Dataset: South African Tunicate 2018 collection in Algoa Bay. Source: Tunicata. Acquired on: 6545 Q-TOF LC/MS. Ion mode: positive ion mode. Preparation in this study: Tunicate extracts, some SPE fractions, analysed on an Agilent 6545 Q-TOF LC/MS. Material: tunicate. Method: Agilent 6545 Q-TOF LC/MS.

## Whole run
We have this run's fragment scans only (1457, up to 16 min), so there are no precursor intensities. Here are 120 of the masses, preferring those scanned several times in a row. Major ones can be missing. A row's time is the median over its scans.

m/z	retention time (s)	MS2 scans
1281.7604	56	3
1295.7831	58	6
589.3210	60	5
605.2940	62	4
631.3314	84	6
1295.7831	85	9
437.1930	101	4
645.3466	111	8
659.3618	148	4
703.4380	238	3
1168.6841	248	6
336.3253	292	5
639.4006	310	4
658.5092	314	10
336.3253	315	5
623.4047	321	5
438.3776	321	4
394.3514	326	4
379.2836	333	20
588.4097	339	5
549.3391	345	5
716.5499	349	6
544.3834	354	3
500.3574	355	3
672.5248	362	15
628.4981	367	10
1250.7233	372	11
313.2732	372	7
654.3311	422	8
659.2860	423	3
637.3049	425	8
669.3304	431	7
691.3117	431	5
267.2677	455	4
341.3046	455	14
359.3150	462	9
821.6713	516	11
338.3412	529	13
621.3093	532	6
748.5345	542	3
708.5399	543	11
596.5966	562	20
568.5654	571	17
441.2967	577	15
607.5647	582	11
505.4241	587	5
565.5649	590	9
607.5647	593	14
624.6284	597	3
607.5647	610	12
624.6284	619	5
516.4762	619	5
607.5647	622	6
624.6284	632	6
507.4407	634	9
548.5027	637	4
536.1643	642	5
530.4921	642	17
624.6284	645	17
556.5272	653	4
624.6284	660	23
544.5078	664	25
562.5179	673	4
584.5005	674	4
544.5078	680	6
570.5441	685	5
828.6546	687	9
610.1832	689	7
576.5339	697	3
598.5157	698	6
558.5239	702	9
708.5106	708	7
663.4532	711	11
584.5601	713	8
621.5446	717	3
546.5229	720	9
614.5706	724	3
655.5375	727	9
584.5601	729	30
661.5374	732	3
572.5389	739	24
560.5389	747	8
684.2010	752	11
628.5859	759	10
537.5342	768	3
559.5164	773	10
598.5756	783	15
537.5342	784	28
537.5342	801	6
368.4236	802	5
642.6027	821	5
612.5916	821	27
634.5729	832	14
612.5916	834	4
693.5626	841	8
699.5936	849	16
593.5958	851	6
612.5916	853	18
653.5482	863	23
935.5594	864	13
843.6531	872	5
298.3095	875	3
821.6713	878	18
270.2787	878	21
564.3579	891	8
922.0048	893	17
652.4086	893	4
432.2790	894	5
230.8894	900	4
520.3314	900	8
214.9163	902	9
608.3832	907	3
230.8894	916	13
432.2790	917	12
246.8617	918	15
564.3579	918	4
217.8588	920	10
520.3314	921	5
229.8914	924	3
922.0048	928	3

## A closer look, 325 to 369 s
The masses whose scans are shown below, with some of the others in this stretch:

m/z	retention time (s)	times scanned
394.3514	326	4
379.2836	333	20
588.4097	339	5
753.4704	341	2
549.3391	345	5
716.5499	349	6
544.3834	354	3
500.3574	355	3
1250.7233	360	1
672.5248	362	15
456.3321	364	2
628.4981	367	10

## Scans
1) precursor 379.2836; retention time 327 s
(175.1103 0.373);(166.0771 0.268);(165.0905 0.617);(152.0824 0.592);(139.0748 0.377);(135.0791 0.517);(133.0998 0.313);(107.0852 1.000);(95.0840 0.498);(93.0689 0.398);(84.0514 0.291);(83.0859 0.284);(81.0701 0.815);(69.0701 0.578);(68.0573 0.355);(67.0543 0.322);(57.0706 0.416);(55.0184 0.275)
Fragment formulas: 165.0905 C10H13O2+, 107.0852 C8H11+, 93.0689 C7H9+, 81.0701 C6H9+, 69.0701 C5H9+, 57.0706 C4H9+. Composition C23H39O4+; not identified further.

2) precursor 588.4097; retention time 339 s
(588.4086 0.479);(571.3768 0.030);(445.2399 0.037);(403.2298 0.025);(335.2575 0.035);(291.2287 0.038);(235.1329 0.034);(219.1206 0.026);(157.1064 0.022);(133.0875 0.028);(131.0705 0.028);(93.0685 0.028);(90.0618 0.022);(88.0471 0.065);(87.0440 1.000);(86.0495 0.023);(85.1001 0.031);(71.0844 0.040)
[M+NH4]+ of C31H54O9; best candidate, uncertain: CCCCCCCCCc1ccc(OCCOCCOCCOCCOCCOCCOCCOC(C)=O)cc1. A better scan would help confirm this.
Candidates for C31H54O9 [M+NH4]+, with the chance of each:
- 0.62 CCCCCCCCCc1ccc(OCCOCCOCCOCCOCCOCCOCCOC(C)=O)cc1
- 0.38 none of these

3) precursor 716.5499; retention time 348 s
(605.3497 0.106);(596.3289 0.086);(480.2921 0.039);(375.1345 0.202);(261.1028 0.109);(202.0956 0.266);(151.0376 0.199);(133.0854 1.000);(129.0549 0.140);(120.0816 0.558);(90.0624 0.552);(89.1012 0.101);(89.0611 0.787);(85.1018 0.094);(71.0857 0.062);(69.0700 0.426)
Fragment formulas: 133.0854 C6H13O3+, 129.0549 C6H9O3+, 69.0700 C5H9+. Ion formula probably C36H78NO12+.

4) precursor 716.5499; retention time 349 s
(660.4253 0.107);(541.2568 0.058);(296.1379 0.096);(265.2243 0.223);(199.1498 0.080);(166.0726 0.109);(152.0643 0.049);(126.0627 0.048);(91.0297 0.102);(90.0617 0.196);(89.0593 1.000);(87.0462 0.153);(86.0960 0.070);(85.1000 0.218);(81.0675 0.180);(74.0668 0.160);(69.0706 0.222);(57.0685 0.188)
Assigned ions: 89.0593 C4H9O2+, 69.0706 C5H9+. Likely formula C36H74O12 ([M+NH4]+, ion C36H78NO12+).

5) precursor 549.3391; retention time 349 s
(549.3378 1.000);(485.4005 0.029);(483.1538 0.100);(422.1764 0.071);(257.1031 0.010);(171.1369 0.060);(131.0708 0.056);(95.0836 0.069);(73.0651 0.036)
Likely formula C29H50O8 ([M+Na]+, ion C29H50NaO8+). This ion alone may not settle the call.

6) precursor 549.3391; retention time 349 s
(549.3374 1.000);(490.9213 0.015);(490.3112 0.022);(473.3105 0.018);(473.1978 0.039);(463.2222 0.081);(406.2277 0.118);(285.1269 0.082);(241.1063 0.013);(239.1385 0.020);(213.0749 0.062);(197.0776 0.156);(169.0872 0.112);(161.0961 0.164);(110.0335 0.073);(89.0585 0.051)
Composition C29H50NaO8+; not identified further. This ion alone may not settle the call.

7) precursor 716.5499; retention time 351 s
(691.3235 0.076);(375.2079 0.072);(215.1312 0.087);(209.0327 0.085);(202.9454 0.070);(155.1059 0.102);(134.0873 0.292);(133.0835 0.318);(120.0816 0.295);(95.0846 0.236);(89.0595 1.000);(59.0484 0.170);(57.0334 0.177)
Ion formula probably C36H78NO12+. A better scan would help confirm this.

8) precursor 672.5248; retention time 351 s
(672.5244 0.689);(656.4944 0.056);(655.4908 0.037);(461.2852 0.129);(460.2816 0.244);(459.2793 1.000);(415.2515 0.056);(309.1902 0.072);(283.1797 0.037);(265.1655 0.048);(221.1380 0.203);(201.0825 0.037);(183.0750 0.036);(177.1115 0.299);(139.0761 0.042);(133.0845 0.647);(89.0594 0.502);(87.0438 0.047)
Likely formula C34H70O11 ([M+NH4]+, ion C34H74NO11+). A better scan would help confirm this.
Candidates for C34H70O11 [M+NH4]+, with the chance of each:
- 0.42 CCCCCCCCCCCCCCOCCOCCOCCOCCOCCOCCOCCOCCOCCOCCO
- 0.13 CCCCCCCOCCOCCOCCOCCOCCOCCOCCOCCOCCOCCOCCCCCCC
- 0.06 CCCCCCCCOCCOCCOCCOCCOCCOCCOCCOCCOCCOCCOCCCCCC
- 0.03 CCCCCCCCCCOCCOCCOCCOCCOCCOCCOCCOCCOCCOCCOCCCC
- 0.36 none of these

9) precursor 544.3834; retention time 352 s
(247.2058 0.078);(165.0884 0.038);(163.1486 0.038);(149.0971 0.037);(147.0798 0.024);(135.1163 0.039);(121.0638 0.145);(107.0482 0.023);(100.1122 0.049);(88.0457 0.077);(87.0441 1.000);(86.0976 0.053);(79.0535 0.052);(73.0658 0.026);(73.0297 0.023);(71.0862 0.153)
Fragment formulas: 87.0441 C4H7O2+, 71.0862 C5H11+. [M+NH4]+ of C29H50O8; best candidate, uncertain: CCCCCCCCCc1ccc(OCCOCCOCCOCCOCCOCCOC(C)=O)cc1. Likely class: Phenol ethers.
Candidates for C29H50O8 [M+NH4]+, with the chance of each:
- 0.65 CCCCCCCCCc1ccc(OCCOCCOCCOCCOCCOCCOC(C)=O)cc1
- 0.03 CCCCCCCCCc1ccc(OCCOCCOCCOCCOCCOCCOCC=O)cc1
- 0.32 none of these

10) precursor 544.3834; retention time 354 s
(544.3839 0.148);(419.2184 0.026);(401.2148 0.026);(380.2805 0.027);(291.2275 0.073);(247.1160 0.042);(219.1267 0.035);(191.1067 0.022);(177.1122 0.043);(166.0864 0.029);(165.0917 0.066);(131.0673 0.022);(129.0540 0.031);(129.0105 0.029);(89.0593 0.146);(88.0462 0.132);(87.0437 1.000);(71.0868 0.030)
Peaks explained: 165.0917 C10H13O2+, 87.0437 C4H7O2+. Likely formula C29H50O8 ([M+NH4]+, ion C29H54NO8+).
Candidates for C29H50O8 [M+NH4]+, with the chance of each:
- 0.52 CCCCCCCCCc1ccc(OCCOCCOCCOCCOCCOCCOC(C)=O)cc1
- 0.06 CCCCCCCCCc1ccc(OCCOCCOCCOCCOCCOCCCC(=O)O)cc1
- 0.04 CCCCCCCCCc1ccc(OCCOCCOCCOCCOCCOCCOCC=O)cc1
- 0.03 CCCCCCCCCc1ccc(OCCOCCOCCOCCOCCOCCC(=O)OC)cc1
- 0.35 none of these

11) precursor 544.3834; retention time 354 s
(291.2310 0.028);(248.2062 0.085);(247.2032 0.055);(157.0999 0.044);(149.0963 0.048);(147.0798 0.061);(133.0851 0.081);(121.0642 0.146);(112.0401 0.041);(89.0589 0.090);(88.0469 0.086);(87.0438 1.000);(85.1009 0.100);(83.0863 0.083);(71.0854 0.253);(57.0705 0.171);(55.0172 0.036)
Fragments: 87.0438 C4H7O2+, 71.0854 C5H11+. [M+NH4]+ of C29H50O8; best candidate, uncertain: CCCCCCCCCc1ccc(OCCOCCOCCOCCOCCOCCOC(C)=O)cc1. Likely class: Phenol ethers.
Candidates for C29H50O8 [M+NH4]+, with the chance of each:
- 0.65 CCCCCCCCCc1ccc(OCCOCCOCCOCCOCCOCCOC(C)=O)cc1
- 0.03 CCCCCCCCCc1ccc(OCCOCCOCCOCCOCCOCCOCC=O)cc1
- 0.32 none of these

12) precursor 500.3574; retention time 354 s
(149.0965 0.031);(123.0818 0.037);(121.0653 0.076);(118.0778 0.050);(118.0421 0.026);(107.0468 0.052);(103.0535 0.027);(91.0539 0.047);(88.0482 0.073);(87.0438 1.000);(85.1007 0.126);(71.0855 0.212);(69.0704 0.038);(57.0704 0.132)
Fragment formulas: 121.0653 C8H9O+, 91.0539 C7H7+, 87.0438 C4H7O2+, 85.1007 C6H13+, 71.0855 C5H11+, 57.0704 C4H9+. Likely formula C27H46O7 ([M+NH4]+, ion C27H50NO7+). Likely class: Phenol ethers.
Candidates for C27H46O7 [M+NH4]+, with the chance of each:
- 0.50 CCCCCCCCCc1ccc(OCCOCCOCCOCCOCCOC(C)=O)cc1
- 0.50 none of these

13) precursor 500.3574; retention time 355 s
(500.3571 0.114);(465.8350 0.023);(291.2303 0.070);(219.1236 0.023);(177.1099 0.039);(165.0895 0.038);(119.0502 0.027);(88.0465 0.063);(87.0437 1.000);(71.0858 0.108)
Assigned product ions: 291.2303 C19H31O2+, 87.0437 C4H7O2+, 71.0858 C5H11+. Likely formula C27H46O7 ([M+NH4]+, ion C27H50NO7+).
Candidates for C27H46O7 [M+NH4]+, with the chance of each:
- 0.48 CCCCCCCCCc1ccc(OCCOCCOCCOCCOCCOC(C)=O)cc1
- 0.52 none of these

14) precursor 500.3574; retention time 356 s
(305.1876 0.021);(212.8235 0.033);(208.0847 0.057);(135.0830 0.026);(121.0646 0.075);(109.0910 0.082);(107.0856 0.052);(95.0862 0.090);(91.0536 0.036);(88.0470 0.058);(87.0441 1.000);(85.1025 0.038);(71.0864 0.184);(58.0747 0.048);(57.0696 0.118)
Fragment formulas: 87.0441 C4H7O2+, 71.0864 C5H11+, 57.0696 C4H9+. Likely formula C27H46O7 ([M+NH4]+, ion C27H50NO7+).
Candidates for C27H46O7 [M+NH4]+, with the chance of each:
- 0.50 CCCCCCCCCc1ccc(OCCOCCOCCOCCOCCOC(C)=O)cc1
- 0.50 none of these

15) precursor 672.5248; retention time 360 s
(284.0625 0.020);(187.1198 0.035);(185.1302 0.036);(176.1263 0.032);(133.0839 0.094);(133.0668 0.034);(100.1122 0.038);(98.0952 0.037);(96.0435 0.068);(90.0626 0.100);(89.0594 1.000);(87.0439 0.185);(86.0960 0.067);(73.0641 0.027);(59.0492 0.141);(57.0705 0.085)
Assigned product ions: 89.0594 C4H9O2+, 87.0439 C4H7O2+, 59.0492 C3H7O+, 57.0705 C4H9+. Likely formula C34H70O11 ([M+NH4]+, ion C34H74NO11+). Likely class: Organooxygen compounds.
Candidates for C34H70O11 [M+NH4]+, with the chance of each:
- 0.15 CCCCCCCCCCCCCCOCCOCCOCCOCCOCCOCCOCCOCCOCCOCCO
- 0.04 CCCCCCCCCCCOCC(C)OCC(C)OCC(C)OCCOCCOCCOCCOCCOCCOCCO
- 0.03 CCCCCCCCCCCCOCC(C)OCC(C)OCCOCCOCCOCCOCCOCCOCCOCCO (in silico)
- 0.78 none of these

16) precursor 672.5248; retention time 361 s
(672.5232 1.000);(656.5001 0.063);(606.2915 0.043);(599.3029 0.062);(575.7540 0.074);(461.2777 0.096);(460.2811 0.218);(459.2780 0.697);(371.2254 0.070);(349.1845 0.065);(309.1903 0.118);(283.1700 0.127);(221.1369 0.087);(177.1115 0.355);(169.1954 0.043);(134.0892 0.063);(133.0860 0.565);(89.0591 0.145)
Fragments: 459.2780 C20H43O11+, 177.1115 C8H17O4+, 133.0860 C6H13O3+, 89.0591 C4H9O2+. Ion formula probably C34H74NO11+.

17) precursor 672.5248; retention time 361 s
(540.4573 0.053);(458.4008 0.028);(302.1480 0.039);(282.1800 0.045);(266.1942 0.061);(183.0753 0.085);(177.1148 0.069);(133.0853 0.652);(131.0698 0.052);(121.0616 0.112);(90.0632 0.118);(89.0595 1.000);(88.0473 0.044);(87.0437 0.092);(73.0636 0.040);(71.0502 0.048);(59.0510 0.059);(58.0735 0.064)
Likely formula C34H70O11 ([M+NH4]+, ion C34H74NO11+). Likely class: Organooxygen compounds. A better scan would help confirm this.
Candidates for C34H70O11 [M+NH4]+, with the chance of each:
- 0.12 CCCCCCCCCCCCCCOCCOCCOCCOCCOCCOCCOCCOCCOCCOCCO
- 0.03 CCCCCCCCCCCOCC(C)OCC(C)OCC(C)OCCOCCOCCOCCOCCOCCOCCO
- 0.03 CCCCCCCCCCCCOCC(C)OCC(C)OCCOCCOCCOCCOCCOCCOCCOCCO (in silico)
- 0.82 none of these

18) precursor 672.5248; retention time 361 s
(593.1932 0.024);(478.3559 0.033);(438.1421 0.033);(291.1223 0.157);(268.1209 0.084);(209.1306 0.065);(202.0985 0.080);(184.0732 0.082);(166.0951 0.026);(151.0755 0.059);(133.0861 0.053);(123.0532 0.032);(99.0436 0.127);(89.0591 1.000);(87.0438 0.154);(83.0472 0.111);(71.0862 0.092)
Assigned product ions: 99.0436 C5H7O2+, 89.0591 C4H9O2+, 87.0438 C4H7O2+. Ion formula probably C34H74NO11+.
Candidates for C34H70O11 [M+NH4]+, with the chance of each:
- 0.30 CCCCCCCCCCCCCCOCCOCCOCCOCCOCCOCCOCCOCCOCCOCCO
- 0.70 none of these

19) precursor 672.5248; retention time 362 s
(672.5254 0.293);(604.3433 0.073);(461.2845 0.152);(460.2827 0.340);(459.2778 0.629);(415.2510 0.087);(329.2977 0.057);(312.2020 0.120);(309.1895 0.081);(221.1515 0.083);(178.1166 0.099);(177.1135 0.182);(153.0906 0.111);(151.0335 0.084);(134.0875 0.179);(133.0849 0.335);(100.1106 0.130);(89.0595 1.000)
Assigned product ions: 459.2778 C20H43O11+, 133.0849 C6H13O3+, 89.0595 C4H9O2+. Ion formula probably C34H74NO11+.
Candidates for C34H70O11 [M+NH4]+, with the chance of each:
- 0.13 CCCCCCCCCCCCCCOCCOCCOCCOCCOCCOCCOCCOCCOCCOCCO
- 0.87 none of these

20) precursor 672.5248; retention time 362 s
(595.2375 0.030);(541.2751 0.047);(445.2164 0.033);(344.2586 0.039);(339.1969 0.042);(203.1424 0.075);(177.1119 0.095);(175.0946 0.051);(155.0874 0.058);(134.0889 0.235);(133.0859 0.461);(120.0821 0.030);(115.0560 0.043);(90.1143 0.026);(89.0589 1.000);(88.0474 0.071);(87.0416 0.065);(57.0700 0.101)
Assigned ions: 177.1119 C8H17O4+, 133.0859 C6H13O3+, 89.0589 C4H9O2+, 57.0700 C4H9+. Tentatively CCCCCCCCCCCCCCOCCOCCOCCOCCOCCOCCOCCOCCOCCOCCO or a related isomer (C34H70O11, [M+NH4]+). Likely class: Organooxygen compounds.

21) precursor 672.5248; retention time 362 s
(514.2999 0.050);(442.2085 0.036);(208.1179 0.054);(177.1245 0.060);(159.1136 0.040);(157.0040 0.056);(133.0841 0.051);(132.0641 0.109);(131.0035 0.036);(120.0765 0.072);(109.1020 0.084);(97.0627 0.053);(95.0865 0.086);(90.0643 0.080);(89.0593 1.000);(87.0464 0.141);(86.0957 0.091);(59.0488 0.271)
Peaks explained: 208.1179 C8H18NO5+, 109.1020 C8H13+, 89.0593 C4H9O2+, 59.0488 C3H7O+. Likely formula C34H70O11 ([M+NH4]+, ion C34H74NO11+).
Candidates for C34H70O11 [M+NH4]+, with the chance of each:
- 0.37 CCCCCCCCCCCCCCOCCOCCOCCOCCOCCOCCOCCOCCOCCOCCO
- 0.04 CCCCCCCCCCCCCOCCOCCOCCOCCOCCOCCOCCOCCOCCOCCCO
- 0.59 none of these

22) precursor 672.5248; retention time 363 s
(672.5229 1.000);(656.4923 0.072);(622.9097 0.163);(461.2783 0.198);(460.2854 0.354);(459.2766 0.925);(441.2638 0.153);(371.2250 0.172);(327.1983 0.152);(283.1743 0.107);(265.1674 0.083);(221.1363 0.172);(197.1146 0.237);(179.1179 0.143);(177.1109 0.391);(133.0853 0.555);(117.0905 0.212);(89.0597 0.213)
Composition C34H74NO11+; not identified further. A better scan would help confirm this.

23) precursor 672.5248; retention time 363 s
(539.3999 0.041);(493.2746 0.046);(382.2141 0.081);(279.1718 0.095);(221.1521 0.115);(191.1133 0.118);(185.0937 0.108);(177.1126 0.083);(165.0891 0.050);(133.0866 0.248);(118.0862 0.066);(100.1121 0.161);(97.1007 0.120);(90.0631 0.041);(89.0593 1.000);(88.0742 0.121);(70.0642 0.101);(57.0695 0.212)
Peaks explained: 177.1126 C8H17O4+, 133.0866 C6H13O3+, 97.1007 C7H13+, 89.0593 C4H9O2+, 57.0695 C4H9+. Likely formula C34H70O11 ([M+NH4]+, ion C34H74NO11+).
Candidates for C34H70O11 [M+NH4]+, with the chance of each:
- 0.38 CCCCCCCCCCCCCCOCCOCCOCCOCCOCCOCCOCCOCCOCCOCCO
- 0.62 none of these

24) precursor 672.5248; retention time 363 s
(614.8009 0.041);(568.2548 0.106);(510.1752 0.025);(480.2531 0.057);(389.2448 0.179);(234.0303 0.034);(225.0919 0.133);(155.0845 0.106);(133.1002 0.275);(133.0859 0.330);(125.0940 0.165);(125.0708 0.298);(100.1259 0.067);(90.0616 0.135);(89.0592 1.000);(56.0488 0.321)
Assigned product ions: 225.0919 C15H13O2+, 133.1002 C10H13+, 133.0859 C6H13O3+, 89.0592 C4H9O2+. Ion formula probably C34H74NO11+.

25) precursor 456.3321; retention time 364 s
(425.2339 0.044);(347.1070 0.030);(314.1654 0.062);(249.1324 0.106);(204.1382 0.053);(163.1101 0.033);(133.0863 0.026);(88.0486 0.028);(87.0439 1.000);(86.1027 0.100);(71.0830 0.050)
Assigned ions: 249.1324 C11H21O6+, 204.1382 C13H18NO+, 87.0439 C4H7O2+. Ion formula probably C25H46NO6+.

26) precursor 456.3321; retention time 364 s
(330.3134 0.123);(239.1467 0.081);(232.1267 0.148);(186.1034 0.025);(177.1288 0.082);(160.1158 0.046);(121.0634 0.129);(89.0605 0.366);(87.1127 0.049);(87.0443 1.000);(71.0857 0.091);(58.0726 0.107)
Assigned ions: 87.0443 C4H7O2+, 71.0857 C5H11+. Ion formula probably C25H46NO6+.

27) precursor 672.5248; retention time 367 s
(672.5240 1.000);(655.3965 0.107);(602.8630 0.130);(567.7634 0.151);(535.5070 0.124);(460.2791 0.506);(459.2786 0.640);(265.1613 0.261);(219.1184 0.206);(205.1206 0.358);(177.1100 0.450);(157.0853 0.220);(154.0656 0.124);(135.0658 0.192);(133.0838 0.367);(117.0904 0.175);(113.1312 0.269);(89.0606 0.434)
Ion formula probably C34H74NO11+. A better scan would help confirm this.

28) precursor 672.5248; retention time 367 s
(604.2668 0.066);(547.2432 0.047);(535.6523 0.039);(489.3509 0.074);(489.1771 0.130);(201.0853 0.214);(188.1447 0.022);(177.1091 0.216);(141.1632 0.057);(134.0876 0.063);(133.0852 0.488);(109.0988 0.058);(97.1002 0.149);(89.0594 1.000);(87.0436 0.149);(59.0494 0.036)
Likely formula C34H70O11 ([M+NH4]+, ion C34H74NO11+). Likely class: Organooxygen compounds. A better scan would help confirm this.
Candidates for C34H70O11 [M+NH4]+, with the chance of each:
- 0.12 CCCCCCCCCCCCCCOCCOCCOCCOCCOCCOCCOCCOCCOCCOCCO
- 0.03 CCCCCCCCCCCOCC(C)OCC(C)OCC(C)OCCOCCOCCOCCOCCOCCOCCO
- 0.03 CCCCCCCCCCCCOCC(C)OCC(C)OCCOCCOCCOCCOCCOCCOCCOCCO (in silico)
- 0.82 none of these

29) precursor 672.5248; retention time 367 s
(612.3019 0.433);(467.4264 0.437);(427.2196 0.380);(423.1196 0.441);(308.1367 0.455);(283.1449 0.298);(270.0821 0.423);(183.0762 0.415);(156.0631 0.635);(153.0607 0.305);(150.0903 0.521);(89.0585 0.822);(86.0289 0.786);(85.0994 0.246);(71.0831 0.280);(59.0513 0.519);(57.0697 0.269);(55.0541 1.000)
Ion formula probably C34H74NO11+. A better scan would help confirm this.

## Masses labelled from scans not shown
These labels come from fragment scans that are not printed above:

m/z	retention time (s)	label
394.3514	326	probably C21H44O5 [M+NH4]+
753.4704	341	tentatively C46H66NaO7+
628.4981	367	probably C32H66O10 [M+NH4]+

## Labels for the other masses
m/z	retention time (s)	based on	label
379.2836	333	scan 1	C23H39O4+
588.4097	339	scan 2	tentatively CCCCCCCCCc1ccc(OCCOCCOCCOCCOCCOCCOCCOC(C)=O)cc1, C31H54O9 [M+NH4]+, usually a lab contaminant
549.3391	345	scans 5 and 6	probably C29H50O8 [M+Na]+
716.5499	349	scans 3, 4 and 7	probably C36H74O12 [M+NH4]+
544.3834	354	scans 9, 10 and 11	tentatively CCCCCCCCCc1ccc(OCCOCCOCCOCCOCCOCCOC(C)=O)cc1, C29H50O8 [M+NH4]+, usually a lab contaminant
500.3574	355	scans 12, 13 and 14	probably C27H46O7 [M+NH4]+
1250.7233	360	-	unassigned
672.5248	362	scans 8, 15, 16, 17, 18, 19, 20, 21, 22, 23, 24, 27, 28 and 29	tentatively CCCCCCCCCCCCCCOCCOCCOCCOCCOCCOCCOCCOCCOCCOCCO or an isomer, C34H70O11 [M+NH4]+, usually a lab contaminant
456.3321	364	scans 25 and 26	tentatively C25H46NO6+